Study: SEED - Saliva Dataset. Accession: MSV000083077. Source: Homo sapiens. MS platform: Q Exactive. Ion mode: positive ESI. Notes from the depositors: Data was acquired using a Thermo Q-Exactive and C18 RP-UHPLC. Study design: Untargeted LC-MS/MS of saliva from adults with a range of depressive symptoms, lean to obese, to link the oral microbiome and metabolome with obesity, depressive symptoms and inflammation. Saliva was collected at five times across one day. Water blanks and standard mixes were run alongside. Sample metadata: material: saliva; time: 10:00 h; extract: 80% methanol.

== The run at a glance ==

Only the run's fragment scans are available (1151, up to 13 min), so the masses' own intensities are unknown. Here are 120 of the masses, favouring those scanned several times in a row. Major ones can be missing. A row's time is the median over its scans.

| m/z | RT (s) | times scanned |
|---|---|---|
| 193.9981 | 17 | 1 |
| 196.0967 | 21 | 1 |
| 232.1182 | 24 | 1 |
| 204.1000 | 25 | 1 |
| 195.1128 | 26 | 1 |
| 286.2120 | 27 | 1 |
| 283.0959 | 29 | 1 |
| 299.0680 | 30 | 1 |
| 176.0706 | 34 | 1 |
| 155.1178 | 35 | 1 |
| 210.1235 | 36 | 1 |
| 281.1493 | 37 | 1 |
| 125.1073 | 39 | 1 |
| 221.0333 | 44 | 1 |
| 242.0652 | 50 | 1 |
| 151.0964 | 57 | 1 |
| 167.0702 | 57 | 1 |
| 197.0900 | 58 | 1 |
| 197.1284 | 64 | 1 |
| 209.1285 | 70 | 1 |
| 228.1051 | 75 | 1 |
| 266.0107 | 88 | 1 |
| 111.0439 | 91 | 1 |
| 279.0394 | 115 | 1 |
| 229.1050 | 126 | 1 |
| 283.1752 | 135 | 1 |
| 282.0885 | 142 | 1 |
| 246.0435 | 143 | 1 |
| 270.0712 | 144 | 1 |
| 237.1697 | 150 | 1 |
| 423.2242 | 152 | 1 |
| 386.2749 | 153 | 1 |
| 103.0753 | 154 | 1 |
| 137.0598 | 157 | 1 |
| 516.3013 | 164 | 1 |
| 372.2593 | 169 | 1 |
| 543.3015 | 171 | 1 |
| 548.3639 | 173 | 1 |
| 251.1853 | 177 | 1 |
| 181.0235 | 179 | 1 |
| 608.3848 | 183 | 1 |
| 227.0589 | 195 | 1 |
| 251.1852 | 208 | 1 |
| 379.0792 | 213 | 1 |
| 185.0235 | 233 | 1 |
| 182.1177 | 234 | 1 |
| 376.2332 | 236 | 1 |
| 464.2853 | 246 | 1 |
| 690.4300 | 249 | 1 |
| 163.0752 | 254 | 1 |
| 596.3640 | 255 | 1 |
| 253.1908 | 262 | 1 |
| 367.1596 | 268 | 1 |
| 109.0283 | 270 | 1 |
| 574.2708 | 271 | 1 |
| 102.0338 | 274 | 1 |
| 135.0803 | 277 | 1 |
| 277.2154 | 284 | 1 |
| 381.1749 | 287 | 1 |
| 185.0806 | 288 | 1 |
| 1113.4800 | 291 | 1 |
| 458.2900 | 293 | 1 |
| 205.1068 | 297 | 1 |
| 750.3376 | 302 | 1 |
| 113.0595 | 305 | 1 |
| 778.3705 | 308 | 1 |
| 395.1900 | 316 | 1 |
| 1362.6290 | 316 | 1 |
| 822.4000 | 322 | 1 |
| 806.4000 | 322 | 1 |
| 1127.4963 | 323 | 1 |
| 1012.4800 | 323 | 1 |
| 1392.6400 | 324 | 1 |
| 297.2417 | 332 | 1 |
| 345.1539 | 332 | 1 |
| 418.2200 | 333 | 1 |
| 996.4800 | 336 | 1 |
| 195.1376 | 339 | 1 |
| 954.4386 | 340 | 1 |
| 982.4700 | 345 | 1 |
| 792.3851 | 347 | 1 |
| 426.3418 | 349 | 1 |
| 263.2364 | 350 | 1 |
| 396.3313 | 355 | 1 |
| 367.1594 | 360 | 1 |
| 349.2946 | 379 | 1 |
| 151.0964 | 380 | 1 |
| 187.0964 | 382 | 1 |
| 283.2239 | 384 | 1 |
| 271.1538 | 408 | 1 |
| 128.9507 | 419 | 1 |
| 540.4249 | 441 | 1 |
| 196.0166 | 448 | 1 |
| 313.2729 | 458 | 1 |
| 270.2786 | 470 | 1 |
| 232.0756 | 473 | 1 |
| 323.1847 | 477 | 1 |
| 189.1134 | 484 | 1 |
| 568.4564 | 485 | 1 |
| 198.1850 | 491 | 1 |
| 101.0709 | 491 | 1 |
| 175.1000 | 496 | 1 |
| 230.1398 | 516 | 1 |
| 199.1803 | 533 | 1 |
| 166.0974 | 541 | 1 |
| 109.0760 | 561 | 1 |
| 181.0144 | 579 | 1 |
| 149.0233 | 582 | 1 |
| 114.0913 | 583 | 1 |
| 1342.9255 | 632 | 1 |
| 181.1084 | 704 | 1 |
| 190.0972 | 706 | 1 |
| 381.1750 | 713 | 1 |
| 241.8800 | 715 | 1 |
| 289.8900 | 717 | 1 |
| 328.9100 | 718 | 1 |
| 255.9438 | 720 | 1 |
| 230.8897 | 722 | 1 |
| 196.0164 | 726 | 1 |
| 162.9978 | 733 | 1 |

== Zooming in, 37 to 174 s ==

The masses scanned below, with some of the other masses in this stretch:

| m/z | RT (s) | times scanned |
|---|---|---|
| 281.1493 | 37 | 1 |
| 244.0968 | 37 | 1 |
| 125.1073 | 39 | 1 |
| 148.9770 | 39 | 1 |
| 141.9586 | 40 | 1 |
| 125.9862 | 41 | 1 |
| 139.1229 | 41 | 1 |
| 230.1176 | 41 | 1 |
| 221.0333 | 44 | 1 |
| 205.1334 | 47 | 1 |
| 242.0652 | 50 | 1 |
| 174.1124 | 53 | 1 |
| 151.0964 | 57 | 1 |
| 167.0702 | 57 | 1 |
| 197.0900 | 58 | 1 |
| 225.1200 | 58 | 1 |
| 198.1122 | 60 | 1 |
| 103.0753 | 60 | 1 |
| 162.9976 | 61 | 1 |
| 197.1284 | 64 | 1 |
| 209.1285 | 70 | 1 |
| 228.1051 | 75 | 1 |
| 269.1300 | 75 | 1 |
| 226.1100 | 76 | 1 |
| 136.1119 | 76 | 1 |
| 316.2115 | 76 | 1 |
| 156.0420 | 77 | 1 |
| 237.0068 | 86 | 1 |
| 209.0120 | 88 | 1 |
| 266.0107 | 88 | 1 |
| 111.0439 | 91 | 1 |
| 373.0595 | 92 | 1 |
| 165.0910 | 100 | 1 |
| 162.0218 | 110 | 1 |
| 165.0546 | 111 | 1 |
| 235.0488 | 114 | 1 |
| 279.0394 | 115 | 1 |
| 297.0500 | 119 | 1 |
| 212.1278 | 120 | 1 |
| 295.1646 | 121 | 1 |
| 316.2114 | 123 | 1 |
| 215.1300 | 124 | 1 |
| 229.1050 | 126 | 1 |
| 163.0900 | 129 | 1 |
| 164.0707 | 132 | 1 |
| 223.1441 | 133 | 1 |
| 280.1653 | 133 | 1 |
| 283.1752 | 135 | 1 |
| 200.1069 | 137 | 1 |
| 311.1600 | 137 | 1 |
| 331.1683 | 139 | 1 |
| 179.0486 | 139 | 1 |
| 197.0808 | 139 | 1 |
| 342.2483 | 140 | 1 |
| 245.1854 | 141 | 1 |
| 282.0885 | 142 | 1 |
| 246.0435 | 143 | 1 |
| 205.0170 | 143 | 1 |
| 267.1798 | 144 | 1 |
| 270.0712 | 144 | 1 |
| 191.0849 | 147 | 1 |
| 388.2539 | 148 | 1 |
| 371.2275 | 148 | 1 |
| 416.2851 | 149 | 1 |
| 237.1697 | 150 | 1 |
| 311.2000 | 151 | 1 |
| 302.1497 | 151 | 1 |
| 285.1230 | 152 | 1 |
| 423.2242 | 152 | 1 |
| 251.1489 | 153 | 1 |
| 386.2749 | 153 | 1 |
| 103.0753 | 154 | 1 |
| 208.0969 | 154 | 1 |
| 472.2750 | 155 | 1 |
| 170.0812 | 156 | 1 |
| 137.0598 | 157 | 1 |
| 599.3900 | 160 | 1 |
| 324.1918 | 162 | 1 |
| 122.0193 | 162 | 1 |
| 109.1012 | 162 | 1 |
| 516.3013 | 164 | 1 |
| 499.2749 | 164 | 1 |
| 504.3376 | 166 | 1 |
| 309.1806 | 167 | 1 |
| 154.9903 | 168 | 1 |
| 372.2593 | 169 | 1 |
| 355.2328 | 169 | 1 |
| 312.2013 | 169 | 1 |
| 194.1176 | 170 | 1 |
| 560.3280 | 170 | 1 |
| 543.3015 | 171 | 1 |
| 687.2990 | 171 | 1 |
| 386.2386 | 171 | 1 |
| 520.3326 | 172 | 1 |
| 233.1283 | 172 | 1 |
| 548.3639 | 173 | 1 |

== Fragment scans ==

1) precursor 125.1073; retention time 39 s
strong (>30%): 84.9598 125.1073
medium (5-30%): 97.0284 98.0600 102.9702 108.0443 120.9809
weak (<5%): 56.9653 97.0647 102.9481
Ion formula C7H13N2+; adduct and structure open. This scan alone may not settle the call. Some main peaks are unassigned, so the spectrum may be mixed.

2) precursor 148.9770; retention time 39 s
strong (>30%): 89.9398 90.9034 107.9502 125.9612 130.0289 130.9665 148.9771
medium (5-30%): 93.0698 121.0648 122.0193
Likely iron adduct ion: FeC2H7NO3+. (p = 0.97)

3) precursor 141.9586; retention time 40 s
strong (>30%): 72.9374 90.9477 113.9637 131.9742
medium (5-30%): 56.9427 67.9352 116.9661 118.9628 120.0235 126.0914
Likely inorganic or metal-containing ion. (p = 0.80)

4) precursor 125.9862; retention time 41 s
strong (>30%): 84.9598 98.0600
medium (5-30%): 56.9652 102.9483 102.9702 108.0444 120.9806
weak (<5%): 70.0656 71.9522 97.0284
Likely calcium adduct ion: CaC3H4NO2+. (p = 0.65)

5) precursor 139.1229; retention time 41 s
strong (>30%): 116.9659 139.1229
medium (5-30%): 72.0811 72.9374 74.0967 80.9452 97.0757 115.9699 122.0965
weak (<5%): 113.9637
Ion formula C8H15N2+; adduct and structure open. This scan alone may not settle the call.

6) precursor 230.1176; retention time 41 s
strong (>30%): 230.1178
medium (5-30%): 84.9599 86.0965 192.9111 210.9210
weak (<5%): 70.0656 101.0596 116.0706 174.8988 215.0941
Tentative composition C14H16NO2+. The call may need more than this one scan.

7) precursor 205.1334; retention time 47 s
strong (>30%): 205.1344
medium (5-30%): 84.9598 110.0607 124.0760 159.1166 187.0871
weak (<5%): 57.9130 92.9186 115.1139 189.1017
Tentative composition C12H17N2O+. Another ion of the same compound would help confirm this.

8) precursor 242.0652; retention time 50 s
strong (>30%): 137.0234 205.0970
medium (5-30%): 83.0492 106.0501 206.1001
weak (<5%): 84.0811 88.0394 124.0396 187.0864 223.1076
Likely formula C10H11NO6 ([M+H]+, ion C10H12NO6+). (p = 0.94). Likely class: Carboxylic acids and derivatives.
Peak formulas, by exact mass:
137.0234 C7H5O3+ (C3H7NO3 lost)
124.0396 C6H6NO2+ (C4H6O4 lost)
106.0501 C3H8NO3+ (C7H4O3 lost)
88.0394 C3H6NO2+ (C7H6O4 lost)
83.0492 C5H7O+ (C5H5NO5 lost)
Candidates for C10H11NO6 [M+H]+, with the chance of each:
N-(2,3-Dihydroxybenzoyl)-serine, O=C(NC(CO)C(=O)O)c1cccc(O)c1O 0.52
2-[(2,4-dihydroxybenzoyl)amino]-3-hydroxypropanoic acid, O=C(NC(CO)C(=O)O)c1ccc(O)cc1O 0.14
2-[(2,6-dihydroxybenzoyl)amino]-3-hydroxypropanoic acid, O=C(NC(CO)C(=O)O)c1c(O)cccc1O 0.07
not listed 0.27

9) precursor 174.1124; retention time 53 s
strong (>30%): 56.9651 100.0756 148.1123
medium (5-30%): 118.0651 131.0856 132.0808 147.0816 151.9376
Likely formula C8H15NO3 ([M+H]+, ion C8H16NO3+).

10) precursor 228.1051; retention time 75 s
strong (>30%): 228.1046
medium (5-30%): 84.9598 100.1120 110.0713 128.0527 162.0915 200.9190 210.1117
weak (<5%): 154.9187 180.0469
By mass alone: 100.1120 C6H14N+.

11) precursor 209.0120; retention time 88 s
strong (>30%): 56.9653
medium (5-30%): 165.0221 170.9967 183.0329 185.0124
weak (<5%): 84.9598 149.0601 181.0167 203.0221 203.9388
Likely calcium adduct ion: CaC8H9O4+. (p = 0.68)

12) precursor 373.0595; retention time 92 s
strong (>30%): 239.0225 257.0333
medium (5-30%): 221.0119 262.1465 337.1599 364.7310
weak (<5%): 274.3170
Tentative formulas, best first: C15H19O7P2+ 0.17.

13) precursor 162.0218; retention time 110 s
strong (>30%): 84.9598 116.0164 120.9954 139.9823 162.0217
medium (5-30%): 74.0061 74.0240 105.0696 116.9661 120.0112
Ion formula C5H8NO3S+; adduct and structure open. (p = 0.99). Likely class: Carboxylic acids and derivatives.
Peak formulas, by exact mass:
162.0217 C5H8NO3S+ precursor
120.9954 C3H5O3S+ (C2H3N lost)
120.0112 C3H6NO2S+ (C2H2O lost)
116.0164 C4H6NOS+ (CH2O2 lost)
74.0240 C2H4NO2+ (C3H4OS lost)
74.0061 C2H4NS+ (C3H4O3 lost)

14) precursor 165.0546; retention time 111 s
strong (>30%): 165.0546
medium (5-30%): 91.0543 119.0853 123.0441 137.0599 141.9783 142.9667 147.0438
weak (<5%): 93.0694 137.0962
Ion formula C9H9O3+; adduct and structure open. (p = 0.97).
Peak formulas, by exact mass:
165.0546 C9H9O3+ precursor
147.0438 C9H7O2+ (H2O lost)
137.0599 C8H9O2+ (CO lost)
123.0441 C7H7O2+ (C2H2O lost)
93.0694 C7H9+ (C2O3 lost)
91.0543 C7H7+ (C2H2O3 lost)

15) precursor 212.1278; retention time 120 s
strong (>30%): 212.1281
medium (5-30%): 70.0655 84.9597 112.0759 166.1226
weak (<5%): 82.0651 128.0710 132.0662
Ion formula C11H18NO3+; adduct and structure open. (p = 0.98).
Peak formulas, by exact mass:
212.1281 C11H18NO3+ precursor
166.1226 C10H16NO+ (CH2O2 lost)
132.0662 C5H10NO3+ (C6H8 lost)
128.0710 C6H10NO2+ (C5H8O lost)
112.0759 C6H10NO+ (C5H8O2 lost)
82.0651 C5H8N+ (C6H10O3 lost)
70.0655 C4H8N+ (C7H10O3 lost)

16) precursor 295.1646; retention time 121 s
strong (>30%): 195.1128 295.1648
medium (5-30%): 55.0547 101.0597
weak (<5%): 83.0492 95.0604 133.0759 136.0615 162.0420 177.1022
Ion formula C15H23N2O4+; adduct and structure open. (p = 1.00).
Peak formulas, by exact mass:
295.1648 C15H23N2O4+ precursor
195.1128 C10H15N2O2+ (C5H8O2 lost)
177.1022 C10H13N2O+ (C5H10O3 lost)
133.0759 C8H9N2+ (C7H14O4 lost)
101.0597 C5H9O2+ (C10H14N2O2 lost)
95.0604 C5H7N2+
83.0492 C5H7O+
55.0547 C4H7+

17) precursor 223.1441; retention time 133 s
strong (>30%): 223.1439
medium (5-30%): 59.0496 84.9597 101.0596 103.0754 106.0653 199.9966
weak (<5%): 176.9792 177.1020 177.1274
Tentative composition C12H19N2O2+. (p = 0.70).
Peak formulas, by exact mass:
223.1439 C12H19N2O2+ precursor
177.1020 C10H13N2O+ (C2H6O lost)
106.0653 C7H8N+ (C5H11NO2 lost)
103.0754 C5H11O2+ (C7H8N2 lost)
101.0596 C5H9O2+ (C7H10N2 lost)
59.0496 C3H7O+ (C9H12N2O lost)

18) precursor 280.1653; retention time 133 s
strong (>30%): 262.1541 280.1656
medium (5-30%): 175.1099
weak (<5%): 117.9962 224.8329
Likely formula C14H21N3O3 ([M+H]+, ion C14H22N3O3+). (p = 0.84).
Peak formulas, by exact mass:
280.1656 C14H22N3O3+ precursor
262.1541 C14H20N3O2+ (H2O lost)
175.1099 C10H13N3+•

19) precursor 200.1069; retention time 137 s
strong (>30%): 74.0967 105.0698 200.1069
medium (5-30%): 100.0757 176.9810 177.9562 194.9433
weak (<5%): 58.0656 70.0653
Ion formula C13H14NO+; adduct and structure open. (p = 0.99).
Peak formulas, by exact mass:
200.1069 C13H14NO+ precursor
105.0698 C8H9+ (C5H5NO lost)
100.0757 C5H10NO+ (C8H4 lost)
58.0656 C3H8N+ (C10H6O lost)

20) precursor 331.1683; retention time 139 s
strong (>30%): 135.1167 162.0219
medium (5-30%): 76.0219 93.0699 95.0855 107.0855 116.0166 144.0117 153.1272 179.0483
Ion formula C15H27N2O4S+; adduct and structure open. (p = 0.95). Likely class: Carboxylic acids and derivatives.
Peak formulas, by exact mass:
162.0219 C5H8NO3S+ (C10H19NO lost)
153.1272 C10H17O+ (C5H10N2O3S lost)
144.0117 C5H6NO2S+ (C10H21NO2 lost)
135.1167 C10H15+ (C5H12N2O4S lost)
116.0166 C4H6NOS+
107.0855 C8H11+
95.0855 C7H11+
93.0699 C7H9+
76.0219 C2H6NS+

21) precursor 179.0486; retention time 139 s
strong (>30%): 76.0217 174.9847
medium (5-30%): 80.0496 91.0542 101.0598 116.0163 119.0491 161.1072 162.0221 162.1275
Likely Cys-gly, NC(CS)C(=O)NCC(=O)O or a close isomer (C5H10N2O3S, [M+H]+). (p = 0.81). Likely class: Carboxylic acids and derivatives.
Peak formulas, by exact mass:
162.0221 C5H8NO3S+ (NH3 lost)
116.0163 C4H6NOS+ (CH5NO2 lost)
101.0598 C5H9O2+ (H2N2OS lost)
80.0496 C5H6N+
76.0217 C2H6NS+ (C3H5NO3 lost)

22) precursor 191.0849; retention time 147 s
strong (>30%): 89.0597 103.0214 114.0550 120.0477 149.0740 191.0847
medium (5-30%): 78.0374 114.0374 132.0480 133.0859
Likely formula C7H14N2O2S ([M+H]+, ion C7H15N2O2S+). (p = 0.95). Likely class: Carboxylic acids and derivatives.
Peak formulas, by exact mass:
191.0847 C7H15N2O2S+ precursor
149.0740 C5H13N2OS+ (C2H2O lost)
132.0480 C5H10NOS+ (C2H5NO lost)
120.0477 C4H10NOS+ (C3H5NO lost)
114.0550 C5H8NO2+ (C2H7NS lost)
114.0374 C5H8NS+ (C2H7NO2 lost)
103.0214 C4H7OS+ (C3H8N2O lost)
78.0374 C2H8NS+ (C5H7NO2 lost)

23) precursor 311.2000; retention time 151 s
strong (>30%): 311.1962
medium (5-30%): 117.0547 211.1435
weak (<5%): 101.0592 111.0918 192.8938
By mass alone: 111.0918 C6H11N2+.

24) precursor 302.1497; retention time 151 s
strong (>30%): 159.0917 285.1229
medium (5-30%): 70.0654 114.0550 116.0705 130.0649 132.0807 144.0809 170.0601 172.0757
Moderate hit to trp-pro, NC(Cc1c[nH]c2ccccc12)C(=O)N1CCCC1C(=O)O; C16H19N3O3 as [M+H]+. The formula is firmer than the structure. Class: Carboxylic acids and derivatives.
Peak formulas, by exact mass:
285.1229 C16H17N2O3+ (NH3 lost)
170.0601 C11H8NO+ (C5H12N2O2 lost)
159.0917 C10H11N2+ (C6H9NO3 lost)
144.0809 C10H10N+ (C6H10N2O3 lost)
132.0807 C9H10N+ (C7H10N2O3 lost)

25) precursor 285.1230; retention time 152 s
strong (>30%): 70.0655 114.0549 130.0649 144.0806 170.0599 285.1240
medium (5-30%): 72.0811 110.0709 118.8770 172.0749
Elutes with scan 24, and the two masses fit one molecule, C16H19N3O3, as [M+H]+ there and [M+H-NH3]+ here. The ion is then C16H17N2O3+.
Peak formulas, by exact mass:
285.1240 C16H17N2O3+ precursor
172.0749 C11H10NO+ (C5H7NO2 lost)
170.0599 C11H8NO+ (C5H9NO2 lost)
144.0806 C10H10N+ (C6H7NO3 lost)
130.0649 C9H8N+ (C7H9NO3 lost)
114.0549 C5H8NO2+ (C11H9NO lost)
72.0811 C4H10N+
70.0655 C4H8N+

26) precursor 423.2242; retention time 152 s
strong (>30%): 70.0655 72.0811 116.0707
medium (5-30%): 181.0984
Likely formula C20H30N4O6 ([M+H]+, ion C20H31N4O6+). (p = 0.97). Likely class: Polypeptides.
Peak formulas, by exact mass:
116.0707 C5H10NO2+
72.0811 C4H10N+
70.0655 C4H8N+
Candidates, with the chance of each:
CC(C)C(NC(=O)C1CCCN1C(=O)C1CCC(=O)N1)C(=O)N1CCCC1C(=O)O as [M+H]+ (in silico) 0.16
CC(C)C(NC(=O)C1CCCN1C(=O)C(N)CCC(=O)O)C(=O)N1CCCC1C(=O)O as [M+H-H2O]+ (in silico) 0.03
not listed 0.81

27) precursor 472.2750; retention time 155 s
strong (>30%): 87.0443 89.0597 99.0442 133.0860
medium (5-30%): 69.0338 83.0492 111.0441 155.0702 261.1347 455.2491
Likely formula C20H38O11 ([M+NH4]+, ion C20H42NO11+). (p = 0.95).
Peak formulas, by exact mass:
455.2491 C20H39O11+ (NH3 lost)
155.0702 C8H11O3+
133.0860 C6H13O3+
111.0441 C6H7O2+
99.0442 C5H7O2+
89.0597 C4H9O2+
87.0443 C4H7O2+
83.0492 C5H7O+
69.0338 C4H5O+
Candidates for C20H38O11 [M+NH4]+, with the chance of each:
OCCOCCOCCOCCOC1COC2C(OCCOCCOCCO)COC12 (in silico) 0.12
OCCOCCOCCOCCOC=COC=COCCOCCOCCOCCO (in silico) 0.03
not listed 0.85

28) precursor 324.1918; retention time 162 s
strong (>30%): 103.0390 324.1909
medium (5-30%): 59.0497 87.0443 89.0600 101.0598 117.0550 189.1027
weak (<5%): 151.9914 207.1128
C16H26N3O4+ fits the precursor's mass; [M+H]+ of C16H25N3O4. Structure not assigned.
Peak formulas, by exact mass:
324.1909 C16H26N3O4+ precursor
207.1128 C11H15N2O2+ (C5H11NO2 lost)
189.1027 C11H13N2O+ (C5H13NO3 lost)
117.0550 C5H9O3+
103.0390 C4H7O3+
101.0598 C5H9O2+
87.0443 C4H7O2+
59.0497 C3H7O+

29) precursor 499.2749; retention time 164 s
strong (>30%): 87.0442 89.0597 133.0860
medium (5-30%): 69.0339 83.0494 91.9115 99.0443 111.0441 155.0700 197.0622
Likely formula C22H42O12 ([M+H]+, ion C22H43O12+). (p = 0.92).
Peak formulas, by exact mass:
155.0700 C8H11O3+
133.0860 C6H13O3+
111.0441 C6H7O2+
99.0443 C5H7O2+
89.0597 C4H9O2+
87.0442 C4H7O2+
83.0494 C5H7O+
69.0339 C4H5O+
Candidates for C22H42O12 [M+H]+, with the chance of each:
OCCOCCOCCOCCOC1COC2C(OCCOCCOCCOCCO)COC12 0.43
O=C(CCCCC(=O)OCCOCCOCCOCCO)OCCOCCOCCOCCO 0.11
not listed 0.46

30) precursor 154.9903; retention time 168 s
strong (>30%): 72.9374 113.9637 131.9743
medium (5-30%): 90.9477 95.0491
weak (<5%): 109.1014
Likely inorganic or metal-containing ion. (p = 0.80)

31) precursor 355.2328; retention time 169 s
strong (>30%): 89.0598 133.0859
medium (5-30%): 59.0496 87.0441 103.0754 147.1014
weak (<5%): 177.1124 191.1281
Likely formula C16H34O8 ([M+H]+, ion C16H35O8+). (p = 0.99). Likely class: Organooxygen compounds.
Peak formulas, by exact mass:
177.1124 C8H17O4+ (C8H18O4 lost)
147.1014 C7H15O3+
133.0859 C6H13O3+
103.0754 C5H11O2+
89.0598 C4H9O2+
87.0441 C4H7O2+
59.0496 C3H7O+
Candidates for C16H34O8 [M+H]+, with the chance of each:
COCCOCCOCCOCCOCCOCCOCCOC 0.23
COCCOCCOCCOCCOCCOCCOCCCO 0.05
not listed 0.72

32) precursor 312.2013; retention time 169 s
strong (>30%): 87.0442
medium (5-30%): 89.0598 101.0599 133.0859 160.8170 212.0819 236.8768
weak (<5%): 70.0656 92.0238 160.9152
Tentative composition C13H30NO7+. (p = 0.66).
Peak formulas, by exact mass:
133.0859 C6H13O3+ (C7H17NO4 lost)
101.0599 C5H9O2+
89.0598 C4H9O2+
87.0442 C4H7O2+
Candidates for C13H26O7 [M+NH4]+, with the chance of each:
COCCOCCOCCOCCOCCC(=O)OC 0.07
COCCOCCOCCOCCOCCOC(C)=O 0.07
not listed 0.86

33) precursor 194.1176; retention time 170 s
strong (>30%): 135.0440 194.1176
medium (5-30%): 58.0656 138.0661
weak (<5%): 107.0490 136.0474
Tentatively (4-carboxyphenyl)methyl-trimethylazanium, C[N+](C)(C)Cc1ccc(C(=O)O)cc1 (C11H16NO2, [M]+). (p = 0.57).
Peak formulas, by exact mass:
194.1176 C11H16NO2+ precursor
135.0440 C8H7O2+ (C3H9N lost)
107.0490 C7H7O+ (C4H9NO lost)
58.0656 C3H8N+ (C8H8O2 lost)
Candidates for C11H16NO2 [M]+, with the chance of each:
(4-carboxyphenyl)methyl-trimethylazanium, C[N+](C)(C)Cc1ccc(C(=O)O)cc1 0.57
(3-carboxyphenyl)methyl-trimethylazanium, C[N+](C)(C)Cc1cccc(C(=O)O)c1 0.06
not listed 0.37

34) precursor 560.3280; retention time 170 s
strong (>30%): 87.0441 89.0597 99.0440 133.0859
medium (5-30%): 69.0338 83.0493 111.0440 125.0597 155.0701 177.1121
Likely formula C24H46O13 ([M+NH4]+, ion C24H50NO13+). (p = 0.98).
Peak formulas, by exact mass:
177.1121 C8H17O4+
155.0701 C8H11O3+
133.0859 C6H13O3+
125.0597 C7H9O2+
111.0440 C6H7O2+
99.0440 C5H7O2+
89.0597 C4H9O2+
87.0441 C4H7O2+
83.0493 C5H7O+
69.0338 C4H5O+

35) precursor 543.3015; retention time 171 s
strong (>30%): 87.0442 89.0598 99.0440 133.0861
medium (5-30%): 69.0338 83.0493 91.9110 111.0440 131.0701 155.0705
Comes out with scan 34, and together they fit one molecule, C24H46O13, as [M+NH4]+ there and [M+H]+ here. The ion is then C24H47O13+.
Peak formulas, by exact mass:
155.0705 C8H11O3+
133.0861 C6H13O3+
131.0701 C6H11O3+
111.0440 C6H7O2+
99.0440 C5H7O2+
89.0598 C4H9O2+
87.0442 C4H7O2+
83.0493 C5H7O+
69.0338 C4H5O+
Candidates for C24H46O13 [M+H]+, with the chance of each:
OCCOCCOCCOCCOCCOC1COC2C(OCCOCCOCCOCCO)COC12 (in silico) 0.09
O=C(O)CCCCC(=O)OCCOCCOCCOCCOCCOCCOCCOCCOCCO 0.04
not listed 0.87

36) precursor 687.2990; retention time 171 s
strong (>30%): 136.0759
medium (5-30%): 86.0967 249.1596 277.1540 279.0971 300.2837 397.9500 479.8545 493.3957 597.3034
Tentative composition C32H43N6O11+. (p = 0.79).
Peak formulas, by exact mass:
597.3034 C30H41N6O7+ (C2H2O4 lost)
279.0971 C13H15N2O5+
277.1540 C15H21N2O3+
249.1596 C14H21N2O2+
136.0759 C8H10NO+
86.0967 C5H12N+
Candidates for C32H42N6O11 [M+H]+, with the chance of each:
CC(C)CC(NC(=O)C(N)Cc1ccc(O)cc1)C(=O)NC(CC(=O)O)C(=O)NC(CC(N)=O)C(=O)NC(Cc1ccc(O)cc1)C(=O)O 0.06
CCC(C)C(NC(=O)C(CC(=O)O)NC(=O)C(N)Cc1ccc(O)cc1)C(=O)NC(CC(N)=O)C(=O)NC(Cc1ccc(O)cc1)C(=O)O 0.05
CC(C)CC(NC(=O)C(N)Cc1ccc(O)cc1)C(=O)NC(Cc1ccc(O)cc1)C(=O)NC(CC(=O)O)C(=O)NC(CC(N)=O)C(=O)O 0.03
not listed 0.86

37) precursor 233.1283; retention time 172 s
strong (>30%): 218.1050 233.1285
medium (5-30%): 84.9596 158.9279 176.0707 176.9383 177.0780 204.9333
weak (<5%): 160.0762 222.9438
Ion formula C13H17N2O2+; adduct and structure open. (p = 0.91).
Peak formulas, by exact mass:
233.1285 C13H17N2O2+ precursor
218.1050 C12H14N2O2+•
177.0780 C10H11NO2+•
176.0707 C10H10NO2+ (C3H7N lost)
160.0762 C10H10NO+ (C3H7NO lost)

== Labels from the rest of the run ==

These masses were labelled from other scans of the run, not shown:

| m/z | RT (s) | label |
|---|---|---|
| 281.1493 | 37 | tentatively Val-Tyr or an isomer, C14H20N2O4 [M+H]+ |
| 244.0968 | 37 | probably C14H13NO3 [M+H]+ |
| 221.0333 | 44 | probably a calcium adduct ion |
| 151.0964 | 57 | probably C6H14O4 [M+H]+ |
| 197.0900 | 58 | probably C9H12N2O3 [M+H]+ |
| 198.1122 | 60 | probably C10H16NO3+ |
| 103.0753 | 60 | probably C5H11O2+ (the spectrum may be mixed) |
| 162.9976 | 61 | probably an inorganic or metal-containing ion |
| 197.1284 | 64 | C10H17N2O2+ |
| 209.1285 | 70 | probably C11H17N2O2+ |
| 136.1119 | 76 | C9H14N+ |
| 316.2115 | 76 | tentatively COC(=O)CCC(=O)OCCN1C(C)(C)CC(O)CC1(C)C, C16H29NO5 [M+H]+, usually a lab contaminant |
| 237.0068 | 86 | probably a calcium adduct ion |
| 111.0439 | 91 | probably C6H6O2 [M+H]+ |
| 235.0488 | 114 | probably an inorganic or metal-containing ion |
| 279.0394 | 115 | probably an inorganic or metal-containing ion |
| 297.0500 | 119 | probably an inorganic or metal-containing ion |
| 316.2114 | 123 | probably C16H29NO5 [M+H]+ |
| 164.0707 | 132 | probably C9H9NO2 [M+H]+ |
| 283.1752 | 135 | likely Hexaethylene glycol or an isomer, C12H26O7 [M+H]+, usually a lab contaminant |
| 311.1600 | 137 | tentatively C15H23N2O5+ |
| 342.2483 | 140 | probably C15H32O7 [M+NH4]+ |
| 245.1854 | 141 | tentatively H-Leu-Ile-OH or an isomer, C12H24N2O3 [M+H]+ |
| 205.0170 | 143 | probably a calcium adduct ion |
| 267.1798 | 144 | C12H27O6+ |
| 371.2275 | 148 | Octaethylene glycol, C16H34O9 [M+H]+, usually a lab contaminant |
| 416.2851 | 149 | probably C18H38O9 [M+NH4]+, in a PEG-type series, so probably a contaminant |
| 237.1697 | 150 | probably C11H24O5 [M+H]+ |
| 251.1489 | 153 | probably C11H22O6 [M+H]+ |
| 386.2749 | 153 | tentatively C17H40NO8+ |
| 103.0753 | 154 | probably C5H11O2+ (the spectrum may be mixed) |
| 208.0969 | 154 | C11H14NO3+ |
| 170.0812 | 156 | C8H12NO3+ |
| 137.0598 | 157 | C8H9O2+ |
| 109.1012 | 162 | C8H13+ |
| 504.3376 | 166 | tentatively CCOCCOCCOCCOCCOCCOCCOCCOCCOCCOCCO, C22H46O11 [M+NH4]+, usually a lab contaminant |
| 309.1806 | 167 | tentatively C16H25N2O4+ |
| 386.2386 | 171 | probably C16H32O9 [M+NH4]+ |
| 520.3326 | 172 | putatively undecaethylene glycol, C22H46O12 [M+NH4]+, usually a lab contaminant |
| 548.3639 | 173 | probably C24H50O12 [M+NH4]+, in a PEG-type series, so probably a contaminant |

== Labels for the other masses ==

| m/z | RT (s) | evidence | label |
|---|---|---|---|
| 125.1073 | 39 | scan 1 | probably C7H13N2+ (the spectrum may be mixed) |
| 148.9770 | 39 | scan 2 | probably an iron adduct ion |
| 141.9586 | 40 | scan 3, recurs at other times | probably an inorganic or metal-containing ion (perhaps background, or a peak's tail) |
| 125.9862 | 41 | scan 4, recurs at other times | probably a calcium adduct ion (perhaps background, or a peak's tail) |
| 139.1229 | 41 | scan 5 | probably C8H15N2+ |
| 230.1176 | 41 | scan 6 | tentatively C14H16NO2+ |
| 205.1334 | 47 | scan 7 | tentatively C12H17N2O+ |
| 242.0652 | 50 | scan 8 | probably C10H11NO6 [M+H]+ |
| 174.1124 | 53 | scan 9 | probably C8H15NO3 [M+H]+ |
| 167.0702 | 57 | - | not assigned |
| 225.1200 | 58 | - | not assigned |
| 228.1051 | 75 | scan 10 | not assigned |
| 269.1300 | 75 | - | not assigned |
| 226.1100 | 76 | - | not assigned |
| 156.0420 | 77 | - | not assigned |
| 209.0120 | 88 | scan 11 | probably a calcium adduct ion |
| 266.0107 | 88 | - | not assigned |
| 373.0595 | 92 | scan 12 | not assigned |
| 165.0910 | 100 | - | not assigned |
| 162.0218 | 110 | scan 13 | C5H8NO3S+ |
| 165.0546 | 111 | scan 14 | C9H9O3+ |
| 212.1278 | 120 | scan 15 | C11H18NO3+ |
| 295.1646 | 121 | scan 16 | C15H23N2O4+ |
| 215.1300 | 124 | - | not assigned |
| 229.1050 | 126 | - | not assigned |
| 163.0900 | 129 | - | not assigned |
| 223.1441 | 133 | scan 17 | tentatively C12H19N2O2+ |
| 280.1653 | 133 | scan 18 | probably C14H21N3O3 [M+H]+ |
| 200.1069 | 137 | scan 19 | C13H14NO+ |
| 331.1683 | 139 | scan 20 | C15H27N2O4S+ |
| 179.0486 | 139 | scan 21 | likely Cys-gly or an isomer, C5H10N2O3S [M+H]+ |
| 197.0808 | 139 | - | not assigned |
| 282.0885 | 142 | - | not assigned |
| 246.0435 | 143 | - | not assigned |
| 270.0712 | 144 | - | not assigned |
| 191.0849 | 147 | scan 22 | probably C7H14N2O2S [M+H]+ |
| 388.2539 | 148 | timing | probably [M+NH4]+ of the molecule that gives 371.2275 (Octaethylene glycol), usually a lab contaminant |
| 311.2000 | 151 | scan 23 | not assigned |
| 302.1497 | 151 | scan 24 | tentatively trp-pro or an isomer, C16H19N3O3 [M+H]+ |
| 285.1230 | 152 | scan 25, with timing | probably [M+H-NH3]+ of the molecule that gives 302.1497 (tentatively trp-pro or an isomer) |
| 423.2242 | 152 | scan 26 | probably C20H30N4O6 [M+H]+ |
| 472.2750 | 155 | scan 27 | probably C20H38O11 [M+NH4]+, in a PEG-type series, so probably a contaminant |
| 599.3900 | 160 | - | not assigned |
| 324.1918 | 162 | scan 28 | probably C16H25N3O4 [M+H]+ |
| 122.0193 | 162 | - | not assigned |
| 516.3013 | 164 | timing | probably [M+NH4]+ of the molecule that gives 499.2749 (C22H42O12) |
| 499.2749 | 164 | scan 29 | probably C22H42O12 [M+H]+ |
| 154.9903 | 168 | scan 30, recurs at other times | probably an inorganic or metal-containing ion (perhaps background, or a peak's tail) |
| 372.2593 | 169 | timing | probably [M+NH4]+ of the molecule that gives 355.2328 (C16H34O8) |
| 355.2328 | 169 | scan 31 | probably C16H34O8 [M+H]+ |
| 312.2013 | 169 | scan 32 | tentatively C13H30NO7+ |
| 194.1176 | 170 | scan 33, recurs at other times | tentatively (4-carboxyphenyl)methyl-trimethylazanium, C11H16NO2 [M]+, usually a lab contaminant (perhaps background, or a peak's tail) |
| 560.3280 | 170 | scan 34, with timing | probably [M+NH4]+ of the molecule that gives 543.3015 (C24H46O13) |
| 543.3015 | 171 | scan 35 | probably C24H46O13 [M+H]+ |
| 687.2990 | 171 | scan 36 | tentatively C32H43N6O11+ |
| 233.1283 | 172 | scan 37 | C13H17N2O2+ |

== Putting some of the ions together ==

- At 148 s, 2 masses probably come from one molecule, Octaethylene glycol (C16H34O9), usually a lab contaminant: 371.2275 [M+H]+ and 388.2539 [M+NH4]+.
- At 151 s, 2 masses probably come from one molecule, tentatively trp-pro or an isomer (C16H19N3O3): 302.1497 [M+H]+ and 285.1230 [M+H-NH3]+.
- At 164 s, 2 masses probably come from one molecule, C22H42O12: 499.2749 [M+H]+ and 516.3013 [M+NH4]+.
- At 169 s, 2 masses probably come from one molecule, C16H34O8: 355.2328 [M+H]+ and 372.2593 [M+NH4]+.
- At 171 s, 2 masses probably come from one molecule, C24H46O13: 543.3015 [M+H]+ and 560.3280 [M+NH4]+.